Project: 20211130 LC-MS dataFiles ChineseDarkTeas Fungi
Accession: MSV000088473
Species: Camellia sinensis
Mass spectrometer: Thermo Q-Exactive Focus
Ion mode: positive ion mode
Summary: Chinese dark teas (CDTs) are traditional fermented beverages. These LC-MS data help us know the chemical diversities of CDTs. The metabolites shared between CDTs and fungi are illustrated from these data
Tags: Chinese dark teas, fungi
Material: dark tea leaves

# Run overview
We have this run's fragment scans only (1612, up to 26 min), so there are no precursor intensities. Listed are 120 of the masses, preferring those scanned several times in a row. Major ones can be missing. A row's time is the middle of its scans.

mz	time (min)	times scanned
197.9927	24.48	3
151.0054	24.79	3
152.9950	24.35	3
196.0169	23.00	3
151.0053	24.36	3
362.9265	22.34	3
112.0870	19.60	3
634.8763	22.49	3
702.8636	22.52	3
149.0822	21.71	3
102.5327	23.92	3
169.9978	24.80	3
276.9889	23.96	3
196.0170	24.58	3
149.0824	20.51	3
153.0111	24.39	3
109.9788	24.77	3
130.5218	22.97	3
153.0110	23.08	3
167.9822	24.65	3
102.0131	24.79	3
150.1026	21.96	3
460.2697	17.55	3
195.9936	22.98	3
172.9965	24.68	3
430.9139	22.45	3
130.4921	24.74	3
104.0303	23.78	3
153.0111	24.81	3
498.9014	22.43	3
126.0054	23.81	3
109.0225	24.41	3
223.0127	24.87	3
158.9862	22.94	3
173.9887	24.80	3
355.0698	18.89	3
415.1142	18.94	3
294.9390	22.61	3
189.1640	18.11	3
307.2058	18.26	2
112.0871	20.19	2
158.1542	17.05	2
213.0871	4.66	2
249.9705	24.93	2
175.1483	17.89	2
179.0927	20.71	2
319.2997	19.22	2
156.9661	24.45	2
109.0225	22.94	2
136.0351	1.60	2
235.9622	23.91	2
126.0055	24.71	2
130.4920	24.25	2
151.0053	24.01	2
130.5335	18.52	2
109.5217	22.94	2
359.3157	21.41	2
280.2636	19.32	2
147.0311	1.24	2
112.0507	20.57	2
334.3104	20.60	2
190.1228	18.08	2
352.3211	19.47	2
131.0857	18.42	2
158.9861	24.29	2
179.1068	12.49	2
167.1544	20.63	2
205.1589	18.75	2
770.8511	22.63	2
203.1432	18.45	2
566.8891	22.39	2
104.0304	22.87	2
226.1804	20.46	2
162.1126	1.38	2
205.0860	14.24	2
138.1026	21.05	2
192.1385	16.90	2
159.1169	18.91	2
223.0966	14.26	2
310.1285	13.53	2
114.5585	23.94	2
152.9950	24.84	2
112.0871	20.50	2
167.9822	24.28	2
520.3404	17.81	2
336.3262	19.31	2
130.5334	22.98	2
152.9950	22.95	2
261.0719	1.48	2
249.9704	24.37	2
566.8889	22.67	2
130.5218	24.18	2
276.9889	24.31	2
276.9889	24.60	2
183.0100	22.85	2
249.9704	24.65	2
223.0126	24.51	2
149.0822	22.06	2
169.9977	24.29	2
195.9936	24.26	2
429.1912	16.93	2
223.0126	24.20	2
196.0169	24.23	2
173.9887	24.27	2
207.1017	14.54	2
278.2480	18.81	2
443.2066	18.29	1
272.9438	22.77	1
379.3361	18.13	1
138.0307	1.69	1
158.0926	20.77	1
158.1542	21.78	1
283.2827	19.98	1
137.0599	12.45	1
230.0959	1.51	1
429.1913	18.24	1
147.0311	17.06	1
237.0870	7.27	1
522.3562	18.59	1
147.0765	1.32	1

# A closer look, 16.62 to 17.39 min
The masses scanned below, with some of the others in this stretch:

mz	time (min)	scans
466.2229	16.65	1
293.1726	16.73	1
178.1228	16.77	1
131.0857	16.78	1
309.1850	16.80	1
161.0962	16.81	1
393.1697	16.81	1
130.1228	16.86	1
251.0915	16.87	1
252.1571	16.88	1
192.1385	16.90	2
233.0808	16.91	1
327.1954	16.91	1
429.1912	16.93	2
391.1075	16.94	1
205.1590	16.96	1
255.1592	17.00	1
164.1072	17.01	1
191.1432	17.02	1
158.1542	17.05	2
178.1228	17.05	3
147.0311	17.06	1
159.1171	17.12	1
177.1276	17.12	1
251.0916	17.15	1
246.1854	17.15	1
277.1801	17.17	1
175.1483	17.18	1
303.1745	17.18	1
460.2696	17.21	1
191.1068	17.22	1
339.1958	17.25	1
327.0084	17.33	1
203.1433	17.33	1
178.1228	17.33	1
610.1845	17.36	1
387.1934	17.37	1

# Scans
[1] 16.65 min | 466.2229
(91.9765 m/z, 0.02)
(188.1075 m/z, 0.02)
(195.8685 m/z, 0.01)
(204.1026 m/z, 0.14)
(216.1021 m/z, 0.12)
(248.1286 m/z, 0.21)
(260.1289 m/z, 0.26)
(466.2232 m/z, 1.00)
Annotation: Tentative composition C27H32NO6+.
Assigned peaks:
  188.1075: C12H14NO+
  204.1026: C12H14NO2+
  216.1021: C13H14NO2+
  248.1286: C14H18NO3+
  260.1289: C15H18NO3+
  466.2232: C27H32NO6+ precursor

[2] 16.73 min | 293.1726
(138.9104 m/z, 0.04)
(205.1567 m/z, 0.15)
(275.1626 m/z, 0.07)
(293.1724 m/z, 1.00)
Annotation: Ion formula C15H26NaO4+; adduct and structure open.
Assigned peaks:
  205.1567: C12H22NaO+
  275.1626: C15H24NaO3+
  293.1724: C15H26NaO4+ precursor

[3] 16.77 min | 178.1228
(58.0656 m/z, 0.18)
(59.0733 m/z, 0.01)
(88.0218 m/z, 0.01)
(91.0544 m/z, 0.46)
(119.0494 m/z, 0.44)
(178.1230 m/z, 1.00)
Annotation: Ion formula C11H16NO+; adduct and structure open.
Assigned peaks:
  58.0656: C3H8N+
  91.0544: C7H7+
  119.0494: C8H7O+
  178.1230: C11H16NO+ precursor
Chance of each structure for C11H16NO [M]+:
  (3-formylphenyl)methyl-trimethylazanium, C[N+](C)(C)Cc1cccc(C=O)c1, p=0.34
  (2-formylphenyl)methyl-trimethylazanium, C[N+](C)(C)Cc1ccccc1C=O, p=0.27
  trimethyl(phenacyl)azanium, C[N+](C)(C)CC(=O)c1ccccc1, p=0.16
  (4-formylphenyl)methyl-trimethylazanium, C[N+](C)(C)Cc1ccc(C=O)cc1, p=0.04
  other, p=0.19

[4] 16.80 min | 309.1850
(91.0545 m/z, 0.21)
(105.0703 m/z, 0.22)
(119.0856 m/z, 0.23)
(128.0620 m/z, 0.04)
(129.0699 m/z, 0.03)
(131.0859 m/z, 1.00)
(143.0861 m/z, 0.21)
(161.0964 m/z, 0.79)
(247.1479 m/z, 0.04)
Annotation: Likely formula C21H24O2 ([M+H]+, ion C21H25O2+).
Assigned peaks:
  91.0545: C7H7+
  105.0703: C8H9+
  119.0856: C9H11+
  131.0859: C10H11+
  143.0861: C11H11+
  161.0964: C11H13O+

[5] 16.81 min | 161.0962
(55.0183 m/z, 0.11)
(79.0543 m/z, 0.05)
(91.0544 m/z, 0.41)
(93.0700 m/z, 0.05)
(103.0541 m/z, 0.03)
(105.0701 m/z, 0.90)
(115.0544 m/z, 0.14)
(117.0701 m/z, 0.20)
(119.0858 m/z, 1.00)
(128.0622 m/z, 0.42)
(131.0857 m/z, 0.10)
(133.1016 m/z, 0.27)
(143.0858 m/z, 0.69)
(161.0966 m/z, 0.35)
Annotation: Ion formula C11H13O+; adduct and structure open.
Assigned peaks:
  55.0183: C3H3O+
  79.0543: C6H7+
  91.0544: C7H7+
  93.0700: C7H9+
  105.0701: C8H9+
  115.0544: C9H7+
  117.0701: C9H9+
  119.0858: C9H11+
  128.0622: C10H8+•
  131.0857: C10H11+
  133.1016: C10H13+
  143.0858: C11H11+
  161.0966: C11H13O+ precursor

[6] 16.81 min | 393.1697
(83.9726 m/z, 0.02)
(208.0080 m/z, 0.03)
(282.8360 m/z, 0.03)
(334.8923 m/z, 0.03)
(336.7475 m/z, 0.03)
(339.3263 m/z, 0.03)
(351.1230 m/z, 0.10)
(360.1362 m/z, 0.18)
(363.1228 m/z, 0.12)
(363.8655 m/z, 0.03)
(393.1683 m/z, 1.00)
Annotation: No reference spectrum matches. Formula candidates: C24H25O5+ 0.74. If C24H25O5+: assigned product ions: 363.1228 C22H19O5+, 351.1230 C21H19O5+. Mass differences fit C3H6 to 351.1230.

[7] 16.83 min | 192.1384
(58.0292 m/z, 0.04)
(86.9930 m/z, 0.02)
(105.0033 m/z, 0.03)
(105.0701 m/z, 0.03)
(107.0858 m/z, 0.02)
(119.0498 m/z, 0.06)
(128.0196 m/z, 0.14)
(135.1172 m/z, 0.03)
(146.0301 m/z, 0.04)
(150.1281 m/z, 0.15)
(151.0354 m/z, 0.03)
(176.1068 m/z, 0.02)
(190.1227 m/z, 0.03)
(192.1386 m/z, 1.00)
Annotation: Likely formula C12H17NO ([M+H]+, ion C12H18NO+).
Assigned peaks:
  58.0292: C2H4NO+
  105.0701: C8H9+
  107.0858: C8H11+
  119.0498: C8H7O+
  135.1172: C10H15+
  150.1281: C10H16N+
  176.1068: C11H14NO+
  192.1386: C12H18NO+ precursor
Chance of each structure for C12H17NO [M+H]+:
  3-methyl-3-azatetracyclo[5.4.1.02,6.08,11]dodecan-4-one, CN1C(=O)CC2C3CC(C4CCC34)C21, p=0.06
  N-(2,6-Diethylphenyl)acetamide, CCc1cccc(CC)c1NC(C)=O, p=0.04
  DEET, CCN(CC)C(=O)c1cccc(C)c1, p=0.03
  other, p=0.87

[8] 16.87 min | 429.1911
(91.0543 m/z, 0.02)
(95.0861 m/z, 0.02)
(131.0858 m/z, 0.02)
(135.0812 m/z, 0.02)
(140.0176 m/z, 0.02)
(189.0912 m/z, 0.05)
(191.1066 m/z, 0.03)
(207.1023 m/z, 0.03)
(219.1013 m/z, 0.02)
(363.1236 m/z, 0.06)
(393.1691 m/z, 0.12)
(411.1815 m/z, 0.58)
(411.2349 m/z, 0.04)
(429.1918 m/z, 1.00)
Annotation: Ion formula C24H29O7+; adduct and structure open.
Assigned peaks:
  189.0912: C12H13O2+
  191.1066: C12H15O2+
  207.1023: C12H15O3+
  219.1013: C13H15O3+
  363.1236: C22H19O5+
  411.1815: C24H27O6+
  429.1918: C24H29O7+ precursor

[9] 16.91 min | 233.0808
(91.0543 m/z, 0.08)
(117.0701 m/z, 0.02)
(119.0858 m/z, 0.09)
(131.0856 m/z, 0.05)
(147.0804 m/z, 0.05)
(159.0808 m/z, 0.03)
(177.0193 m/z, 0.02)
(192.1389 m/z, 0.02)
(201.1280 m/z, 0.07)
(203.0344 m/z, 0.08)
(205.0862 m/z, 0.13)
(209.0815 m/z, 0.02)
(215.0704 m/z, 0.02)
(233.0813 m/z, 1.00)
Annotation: Ion formula C13H13O4+; adduct and structure open.
Assigned peaks:
  91.0543: C7H7+
  117.0701: C9H9+
  119.0858: C9H11+
  131.0856: C10H11+
  147.0804: C10H11O+
  159.0808: C11H11O+
  177.0193: C9H5O4+
  203.0344: C11H7O4+
  205.0862: C12H13O3+
  215.0704: C13H11O3+
  233.0813: C13H13O4+ precursor

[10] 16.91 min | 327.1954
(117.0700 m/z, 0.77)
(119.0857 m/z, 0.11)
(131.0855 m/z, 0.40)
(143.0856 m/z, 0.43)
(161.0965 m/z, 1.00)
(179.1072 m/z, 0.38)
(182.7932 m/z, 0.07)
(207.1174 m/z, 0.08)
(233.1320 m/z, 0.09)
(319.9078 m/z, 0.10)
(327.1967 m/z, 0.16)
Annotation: Ion formula C21H27O3+; adduct and structure open. Class: Benzene and substituted derivatives.
Assigned peaks:
  117.0700: C9H9+
  119.0857: C9H11+
  131.0855: C10H11+
  143.0856: C11H11+
  161.0965: C11H13O+
  179.1072: C11H15O2+
  207.1174: C16H15+
  233.1320: C18H17+
  327.1967: C21H27O3+ precursor

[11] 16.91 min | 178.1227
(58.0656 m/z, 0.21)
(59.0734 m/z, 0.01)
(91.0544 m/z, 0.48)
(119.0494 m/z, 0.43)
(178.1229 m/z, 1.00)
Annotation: Ion formula C11H16NO+; adduct and structure open. Class: Benzene and substituted derivatives.
Assigned peaks:
  58.0656: C3H8N+
  91.0544: C7H7+
  119.0494: C8H7O+
  178.1229: C11H16NO+ precursor
Chance of each structure for C11H16NO [M]+:
  (3-formylphenyl)methyl-trimethylazanium, C[N+](C)(C)Cc1cccc(C=O)c1, p=0.34
  (2-formylphenyl)methyl-trimethylazanium, C[N+](C)(C)Cc1ccccc1C=O, p=0.27
  trimethyl(phenacyl)azanium, C[N+](C)(C)CC(=O)c1ccccc1, p=0.16
  (4-formylphenyl)methyl-trimethylazanium, C[N+](C)(C)Cc1ccc(C=O)cc1, p=0.04
  other, p=0.19

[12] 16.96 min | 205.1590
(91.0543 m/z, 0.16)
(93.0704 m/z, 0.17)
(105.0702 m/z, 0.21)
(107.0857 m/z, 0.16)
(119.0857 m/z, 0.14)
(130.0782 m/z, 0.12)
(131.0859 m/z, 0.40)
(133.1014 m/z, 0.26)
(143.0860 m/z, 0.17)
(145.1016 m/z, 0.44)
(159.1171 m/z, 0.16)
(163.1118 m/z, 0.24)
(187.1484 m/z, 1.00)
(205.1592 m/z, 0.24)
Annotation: Ion formula C14H21O+; adduct and structure open.
Assigned peaks:
  91.0543: C7H7+
  93.0704: C7H9+
  105.0702: C8H9+
  107.0857: C8H11+
  119.0857: C9H11+
  130.0782: C10H10+•
  131.0859: C10H11+
  133.1014: C10H13+
  143.0860: C11H11+
  145.1016: C11H13+
  159.1171: C12H15+
  163.1118: C11H15O+
  187.1484: C14H19+
  205.1592: C14H21O+ precursor
Chance of each structure for C14H22O2 [M+H-H2O]+:
  1-[3-(2-hydroxy-2-methylpropyl)phenyl]-2-methylpropan-2-ol, CC(C)(O)Cc1cccc(CC(C)(C)O)c1, p=0.06
  1-[4-(2-hydroxy-2-methylpropyl)phenyl]-2-methylpropan-2-ol, CC(C)(O)Cc1ccc(CC(C)(C)O)cc1, p=0.04
  1-[4-(1-hydroxy-2-methylpropyl)phenyl]-2-methylpropan-1-ol, CC(C)C(O)c1ccc(C(O)C(C)C)cc1, p=0.03
  other, p=0.87

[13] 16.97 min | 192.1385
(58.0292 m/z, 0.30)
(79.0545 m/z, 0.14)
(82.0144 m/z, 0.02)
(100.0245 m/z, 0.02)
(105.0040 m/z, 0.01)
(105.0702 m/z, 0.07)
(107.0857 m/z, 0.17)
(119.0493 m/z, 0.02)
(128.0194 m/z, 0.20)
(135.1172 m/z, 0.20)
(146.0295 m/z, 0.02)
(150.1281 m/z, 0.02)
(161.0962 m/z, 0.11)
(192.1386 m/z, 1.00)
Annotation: Likely formula C12H17NO ([M+H]+, ion C12H18NO+).
Assigned peaks:
  58.0292: C2H4NO+
  79.0545: C6H7+
  105.0702: C8H9+
  107.0857: C8H11+
  119.0493: C8H7O+
  135.1172: C10H15+
  150.1281: C10H16N+
  161.0962: C11H13O+
  192.1386: C12H18NO+ precursor
Chance of each structure for C12H17NO [M+H]+:
  3,4-diethyl-N-methylbenzamide, CCc1ccc(C(=O)NC)cc1CC, p=0.08
  3,5-diethyl-N-methylbenzamide, CCc1cc(CC)cc(C(=O)NC)c1, p=0.06
  other, p=0.86

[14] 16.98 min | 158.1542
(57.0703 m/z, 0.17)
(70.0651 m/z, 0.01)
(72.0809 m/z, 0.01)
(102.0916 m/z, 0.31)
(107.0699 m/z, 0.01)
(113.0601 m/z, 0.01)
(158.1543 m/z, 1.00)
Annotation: Likely formula C9H19NO ([M+H]+, ion C9H20NO+).
Assigned peaks:
  57.0703: C4H9+
  102.0916: C5H12NO+
  158.1543: C9H20NO+ precursor

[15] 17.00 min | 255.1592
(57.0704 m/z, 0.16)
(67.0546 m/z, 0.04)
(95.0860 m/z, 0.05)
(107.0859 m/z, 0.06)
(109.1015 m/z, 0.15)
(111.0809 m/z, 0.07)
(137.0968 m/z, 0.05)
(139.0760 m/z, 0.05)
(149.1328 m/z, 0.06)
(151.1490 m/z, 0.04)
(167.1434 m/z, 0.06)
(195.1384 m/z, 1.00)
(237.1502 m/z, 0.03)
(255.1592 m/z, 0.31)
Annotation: Likely formula C14H22O4 ([M+H]+, ion C14H23O4+).
Assigned peaks:
  57.0704: C4H9+
  95.0860: C7H11+
  107.0859: C8H11+
  109.1015: C8H13+
  111.0809: C7H11O+
  137.0968: C9H13O+
  139.0760: C8H11O2+
  149.1328: C11H17+
  167.1434: C11H19O+
  195.1384: C12H19O2+
  255.1592: C14H23O4+ precursor

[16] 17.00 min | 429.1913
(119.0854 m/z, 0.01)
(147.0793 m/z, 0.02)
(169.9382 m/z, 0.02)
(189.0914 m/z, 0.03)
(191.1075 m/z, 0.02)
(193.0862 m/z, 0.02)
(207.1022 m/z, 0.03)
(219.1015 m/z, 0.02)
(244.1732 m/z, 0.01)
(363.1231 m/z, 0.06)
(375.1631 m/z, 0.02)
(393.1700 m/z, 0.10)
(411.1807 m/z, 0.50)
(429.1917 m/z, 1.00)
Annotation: Ion formula C24H29O7+; adduct and structure open.
Assigned peaks:
  189.0914: C12H13O2+
  191.1075: C12H15O2+
  193.0862: C11H13O3+
  207.1022: C12H15O3+
  219.1015: C13H15O3+
  363.1231: C22H19O5+
  393.1700: C24H25O5+
  411.1807: C24H27O6+
  429.1917: C24H29O7+ precursor

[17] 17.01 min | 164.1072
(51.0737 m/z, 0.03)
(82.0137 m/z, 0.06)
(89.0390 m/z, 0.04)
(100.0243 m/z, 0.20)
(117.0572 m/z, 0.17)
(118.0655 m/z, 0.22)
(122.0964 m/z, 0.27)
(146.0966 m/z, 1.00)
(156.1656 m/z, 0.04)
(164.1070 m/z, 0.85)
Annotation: Likely formula C10H13NO ([M+H]+, ion C10H14NO+).
Assigned peaks:
  117.0572: C8H7N+•
  118.0655: C8H8N+
  122.0964: C8H12N+
  146.0966: C10H12N+
  164.1070: C10H14NO+ precursor

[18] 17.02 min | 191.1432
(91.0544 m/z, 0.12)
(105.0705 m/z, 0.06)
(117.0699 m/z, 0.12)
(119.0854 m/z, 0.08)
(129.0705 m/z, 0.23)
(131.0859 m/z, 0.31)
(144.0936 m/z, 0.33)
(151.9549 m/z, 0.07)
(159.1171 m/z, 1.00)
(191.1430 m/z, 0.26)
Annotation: Ion formula C13H19O+; adduct and structure open.
Assigned peaks:
  91.0544: C7H7+
  105.0705: C8H9+
  117.0699: C9H9+
  119.0854: C9H11+
  129.0705: C10H9+
  131.0859: C10H11+
  144.0936: C11H12+•
  159.1171: C12H15+
  191.1430: C13H19O+ precursor

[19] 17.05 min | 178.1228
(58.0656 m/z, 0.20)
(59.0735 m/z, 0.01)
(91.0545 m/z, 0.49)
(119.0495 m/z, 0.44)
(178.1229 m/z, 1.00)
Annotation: Ion formula C11H16NO+; adduct and structure open.
Assigned peaks:
  58.0656: C3H8N+
  91.0545: C7H7+
  119.0495: C8H7O+
  178.1229: C11H16NO+ precursor
Chance of each structure for C11H16NO [M]+:
  (3-formylphenyl)methyl-trimethylazanium, C[N+](C)(C)Cc1cccc(C=O)c1, p=0.34
  (2-formylphenyl)methyl-trimethylazanium, C[N+](C)(C)Cc1ccccc1C=O, p=0.27
  trimethyl(phenacyl)azanium, C[N+](C)(C)CC(=O)c1ccccc1, p=0.16
  (4-formylphenyl)methyl-trimethylazanium, C[N+](C)(C)Cc1ccc(C=O)cc1, p=0.04
  other, p=0.19

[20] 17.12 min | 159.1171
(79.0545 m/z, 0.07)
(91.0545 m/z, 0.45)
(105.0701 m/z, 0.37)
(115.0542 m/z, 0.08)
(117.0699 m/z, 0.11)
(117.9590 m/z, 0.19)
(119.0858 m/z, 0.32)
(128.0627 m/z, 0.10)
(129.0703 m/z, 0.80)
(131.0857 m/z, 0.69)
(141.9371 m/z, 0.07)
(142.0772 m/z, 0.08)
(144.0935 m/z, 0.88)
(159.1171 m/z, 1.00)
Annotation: Ion formula C12H15+; adduct and structure open.
Assigned peaks:
  79.0545: C6H7+
  91.0545: C7H7+
  105.0701: C8H9+
  115.0542: C9H7+
  117.0699: C9H9+
  119.0858: C9H11+
  129.0703: C10H9+
  131.0857: C10H11+
  144.0935: C11H12+•
  159.1171: C12H15+ precursor

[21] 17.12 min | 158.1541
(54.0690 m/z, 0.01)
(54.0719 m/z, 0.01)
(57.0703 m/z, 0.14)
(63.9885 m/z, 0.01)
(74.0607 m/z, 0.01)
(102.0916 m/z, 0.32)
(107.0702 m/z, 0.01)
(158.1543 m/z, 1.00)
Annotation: Likely formula C9H19NO ([M+H]+, ion C9H20NO+).
Assigned peaks:
  57.0703: C4H9+
  102.0916: C5H12NO+
  158.1543: C9H20NO+ precursor

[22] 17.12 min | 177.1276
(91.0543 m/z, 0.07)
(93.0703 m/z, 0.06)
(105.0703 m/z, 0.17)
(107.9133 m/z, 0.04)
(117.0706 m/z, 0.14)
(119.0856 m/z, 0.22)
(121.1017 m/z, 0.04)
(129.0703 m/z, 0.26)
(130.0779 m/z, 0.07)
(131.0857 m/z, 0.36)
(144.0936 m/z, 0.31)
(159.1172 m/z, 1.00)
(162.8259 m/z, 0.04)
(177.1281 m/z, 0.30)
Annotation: Likely formula C12H16O ([M+H]+, ion C12H17O+).
Assigned peaks:
  91.0543: C7H7+
  93.0703: C7H9+
  105.0703: C8H9+
  117.0706: C9H9+
  119.0856: C9H11+
  129.0703: C10H9+
  131.0857: C10H11+
  144.0936: C11H12+•
  159.1172: C12H15+
  177.1281: C12H17O+ precursor

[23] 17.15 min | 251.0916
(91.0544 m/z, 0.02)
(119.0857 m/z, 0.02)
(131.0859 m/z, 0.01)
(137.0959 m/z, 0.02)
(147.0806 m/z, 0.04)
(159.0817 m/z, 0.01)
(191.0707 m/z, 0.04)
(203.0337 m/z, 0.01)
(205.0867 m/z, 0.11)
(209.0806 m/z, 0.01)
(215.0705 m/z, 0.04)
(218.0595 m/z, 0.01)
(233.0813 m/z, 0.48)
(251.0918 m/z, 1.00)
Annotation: Best structure, with high confidence: Citrinin, CC1=C2C(=COC(C)C2C)C(=O)C(C(=O)O)=C1O (C13H14O5, [M+H]+).
Assigned peaks:
  119.0857: C9H11+
  147.0806: C10H11O+
  191.0707: C11H11O3+
  205.0867: C12H13O3+
  215.0705: C13H11O3+
  233.0813: C13H13O4+
  251.0918: C13H15O5+ precursor
Chance of each structure for C13H14O5 [M+H]+:
  Citrinin, CC1=C2C(=COC(C)C2C)C(=O)C(C(=O)O)=C1O, p=0.98
  other, p=0.02

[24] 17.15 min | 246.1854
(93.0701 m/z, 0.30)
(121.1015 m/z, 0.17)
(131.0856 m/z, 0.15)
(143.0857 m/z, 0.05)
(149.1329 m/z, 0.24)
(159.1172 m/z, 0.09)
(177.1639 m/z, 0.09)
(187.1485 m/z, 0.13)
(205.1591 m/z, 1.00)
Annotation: Ion formula C16H24NO+; adduct and structure open.
Assigned peaks:
  93.0701: C7H9+
  121.1015: C9H13+
  131.0856: C10H11+
  143.0857: C11H11+
  149.1329: C11H17+
  159.1172: C12H15+
  177.1639: C13H21+
  187.1485: C14H19+
  205.1591: C14H21O+

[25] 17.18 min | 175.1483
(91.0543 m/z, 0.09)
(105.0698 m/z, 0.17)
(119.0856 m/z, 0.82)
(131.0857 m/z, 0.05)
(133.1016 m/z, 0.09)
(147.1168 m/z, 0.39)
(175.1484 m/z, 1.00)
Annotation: Ion formula C13H19+; adduct and structure open.
Assigned peaks:
  91.0543: C7H7+
  105.0698: C8H9+
  119.0856: C9H11+
  131.0857: C10H11+
  133.1016: C10H13+
  147.1168: C11H15+
  175.1484: C13H19+ precursor

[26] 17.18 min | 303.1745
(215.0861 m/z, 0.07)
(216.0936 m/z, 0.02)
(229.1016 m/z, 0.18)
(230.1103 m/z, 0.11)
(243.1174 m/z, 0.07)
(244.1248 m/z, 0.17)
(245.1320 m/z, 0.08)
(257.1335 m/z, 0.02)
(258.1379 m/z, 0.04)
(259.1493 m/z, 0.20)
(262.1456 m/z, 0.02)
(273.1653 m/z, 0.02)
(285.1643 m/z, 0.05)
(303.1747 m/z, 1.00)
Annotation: Ion formula C22H23O+; adduct and structure open.
Assigned peaks:
  215.0861: C17H11+
  216.0936: C17H12+•
  229.1016: C18H13+
  230.1103: C18H14+•
  243.1174: C19H15+
  244.1248: C19H16+•
  257.1335: C20H17+
  259.1493: C20H19+
  273.1653: C21H21+
  285.1643: C22H21+
  303.1747: C22H23O+ precursor

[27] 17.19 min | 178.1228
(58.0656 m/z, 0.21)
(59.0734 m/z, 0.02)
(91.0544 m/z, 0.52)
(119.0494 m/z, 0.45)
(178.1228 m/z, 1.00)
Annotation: Ion formula C11H16NO+; adduct and structure open.
Assigned peaks:
  58.0656: C3H8N+
  91.0544: C7H7+
  119.0494: C8H7O+
  178.1228: C11H16NO+ precursor
Chance of each structure for C11H16NO [M]+:
  (3-formylphenyl)methyl-trimethylazanium, C[N+](C)(C)Cc1cccc(C=O)c1, p=0.34
  (2-formylphenyl)methyl-trimethylazanium, C[N+](C)(C)Cc1ccccc1C=O, p=0.27
  trimethyl(phenacyl)azanium, C[N+](C)(C)CC(=O)c1ccccc1, p=0.16
  (4-formylphenyl)methyl-trimethylazanium, C[N+](C)(C)Cc1ccc(C=O)cc1, p=0.04
  other, p=0.19

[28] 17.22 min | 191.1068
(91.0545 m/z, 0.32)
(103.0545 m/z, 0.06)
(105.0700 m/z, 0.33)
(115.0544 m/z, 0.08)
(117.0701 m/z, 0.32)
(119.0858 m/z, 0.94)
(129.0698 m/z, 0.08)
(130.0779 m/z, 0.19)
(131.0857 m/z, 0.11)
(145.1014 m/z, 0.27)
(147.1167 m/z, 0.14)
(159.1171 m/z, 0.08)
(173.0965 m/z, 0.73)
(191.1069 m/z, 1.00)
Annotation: Likely formula C12H14O2 ([M+H]+, ion C12H15O2+).
Assigned peaks:
  91.0545: C7H7+
  103.0545: C8H7+
  105.0700: C8H9+
  115.0544: C9H7+
  117.0701: C9H9+
  119.0858: C9H11+
  129.0698: C10H9+
  130.0779: C10H10+•
  131.0857: C10H11+
  145.1014: C11H13+
  147.1167: C11H15+
  173.0965: C12H13O+
  191.1069: C12H15O2+ precursor

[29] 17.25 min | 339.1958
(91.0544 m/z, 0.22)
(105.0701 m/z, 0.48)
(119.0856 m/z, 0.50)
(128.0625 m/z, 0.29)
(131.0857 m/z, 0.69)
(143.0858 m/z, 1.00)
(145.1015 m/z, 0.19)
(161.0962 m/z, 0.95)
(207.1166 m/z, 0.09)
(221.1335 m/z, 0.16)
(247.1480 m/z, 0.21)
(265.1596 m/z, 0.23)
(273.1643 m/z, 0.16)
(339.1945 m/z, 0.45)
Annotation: Ion formula C22H27O3+; adduct and structure open.
Assigned peaks:
  91.0544: C7H7+
  105.0701: C8H9+
  119.0856: C9H11+
  128.0625: C10H8+•
  131.0857: C10H11+
  143.0858: C11H11+
  145.1015: C11H13+
  161.0962: C11H13O+
  207.1166: C16H15+
  221.1335: C17H17+
  247.1480: C19H19+
  265.1596: C19H21O+
  273.1643: C21H21+
  339.1945: C22H27O3+ precursor

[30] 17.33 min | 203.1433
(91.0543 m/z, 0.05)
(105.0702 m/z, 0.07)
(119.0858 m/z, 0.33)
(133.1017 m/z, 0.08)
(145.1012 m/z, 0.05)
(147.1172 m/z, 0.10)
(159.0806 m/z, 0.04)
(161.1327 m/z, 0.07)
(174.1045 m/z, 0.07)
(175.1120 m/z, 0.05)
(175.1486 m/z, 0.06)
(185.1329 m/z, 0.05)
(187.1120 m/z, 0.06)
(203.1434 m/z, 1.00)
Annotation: Ion formula C14H19O+; adduct and structure open.
Assigned peaks:
  91.0543: C7H7+
  105.0702: C8H9+
  119.0858: C9H11+
  133.1017: C10H13+
  145.1012: C11H13+
  147.1172: C11H15+
  159.0806: C11H11O+
  161.1327: C12H17+
  174.1045: C12H14O+•
  175.1120: C12H15O+
  175.1486: C13H19+
  185.1329: C14H17+
  187.1120: C13H15O+
  203.1434: C14H19O+ precursor

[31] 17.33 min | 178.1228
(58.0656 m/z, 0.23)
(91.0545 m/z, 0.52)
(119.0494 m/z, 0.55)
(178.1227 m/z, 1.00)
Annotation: Ion formula C11H16NO+; adduct and structure open. Class: Benzene and substituted derivatives.
Assigned peaks:
  58.0656: C3H8N+
  91.0545: C7H7+
  119.0494: C8H7O+
  178.1227: C11H16NO+ precursor
Chance of each structure for C11H16NO [M]+:
  (3-formylphenyl)methyl-trimethylazanium, C[N+](C)(C)Cc1cccc(C=O)c1, p=0.34
  (2-formylphenyl)methyl-trimethylazanium, C[N+](C)(C)Cc1ccccc1C=O, p=0.27
  trimethyl(phenacyl)azanium, C[N+](C)(C)CC(=O)c1ccccc1, p=0.16
  (4-formylphenyl)methyl-trimethylazanium, C[N+](C)(C)Cc1ccc(C=O)cc1, p=0.04
  other, p=0.19

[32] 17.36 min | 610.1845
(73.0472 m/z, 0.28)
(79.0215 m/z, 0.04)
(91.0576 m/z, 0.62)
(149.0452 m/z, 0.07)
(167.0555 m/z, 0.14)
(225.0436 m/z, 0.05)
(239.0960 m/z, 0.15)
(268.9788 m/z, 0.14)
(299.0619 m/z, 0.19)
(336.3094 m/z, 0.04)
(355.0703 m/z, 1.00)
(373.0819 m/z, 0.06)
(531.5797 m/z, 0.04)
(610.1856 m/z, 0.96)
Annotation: Reads as siloxane background ion.

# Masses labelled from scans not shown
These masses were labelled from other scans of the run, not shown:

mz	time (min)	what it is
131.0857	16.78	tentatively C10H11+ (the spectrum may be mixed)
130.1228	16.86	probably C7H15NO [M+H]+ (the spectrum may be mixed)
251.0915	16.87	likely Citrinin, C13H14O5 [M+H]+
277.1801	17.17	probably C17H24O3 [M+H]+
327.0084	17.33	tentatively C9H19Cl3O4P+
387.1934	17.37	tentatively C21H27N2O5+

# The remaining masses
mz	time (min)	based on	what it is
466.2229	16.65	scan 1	tentatively C27H32NO6+
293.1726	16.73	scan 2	C15H26NaO4+
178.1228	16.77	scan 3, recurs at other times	C11H16NO+ (perhaps background, or a peak's tail)
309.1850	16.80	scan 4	probably C21H24O2 [M+H]+
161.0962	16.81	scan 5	C11H13O+
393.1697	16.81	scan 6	unknown
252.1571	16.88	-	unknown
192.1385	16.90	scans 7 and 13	probably C12H17NO [M+H]+
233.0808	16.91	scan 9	C13H13O4+
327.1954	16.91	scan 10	C21H27O3+
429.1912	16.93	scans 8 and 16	C24H29O7+
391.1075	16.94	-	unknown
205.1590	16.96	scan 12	C14H21O+
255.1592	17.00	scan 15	probably C14H22O4 [M+H]+
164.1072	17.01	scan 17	probably C10H13NO [M+H]+
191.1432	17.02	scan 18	C13H19O+
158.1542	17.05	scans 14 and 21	probably C9H19NO [M+H]+
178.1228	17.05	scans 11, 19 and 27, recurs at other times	C11H16NO+ (perhaps background, or a peak's tail)
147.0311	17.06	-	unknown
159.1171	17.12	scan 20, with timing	probably [M+H-H2O]+ of the molecule that gives 177.1276 (C12H16O)
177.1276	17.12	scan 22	probably C12H16O [M+H]+
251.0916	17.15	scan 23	Citrinin, C13H14O5 [M+H]+
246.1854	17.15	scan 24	C16H24NO+
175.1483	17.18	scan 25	C13H19+
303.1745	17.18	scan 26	C22H23O+
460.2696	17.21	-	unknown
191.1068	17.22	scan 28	probably C12H14O2 [M+H]+
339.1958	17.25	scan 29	C22H27O3+
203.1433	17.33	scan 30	C14H19O+
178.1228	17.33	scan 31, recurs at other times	C11H16NO+ (perhaps background, or a peak's tail)
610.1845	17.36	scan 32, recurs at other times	probably a siloxane background ion (perhaps background, or a peak's tail)

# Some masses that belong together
- At 17.12 min, 2 masses probably come from one molecule, C12H16O: 177.1276 [M+H]+ and 159.1171 [M+H-H2O]+.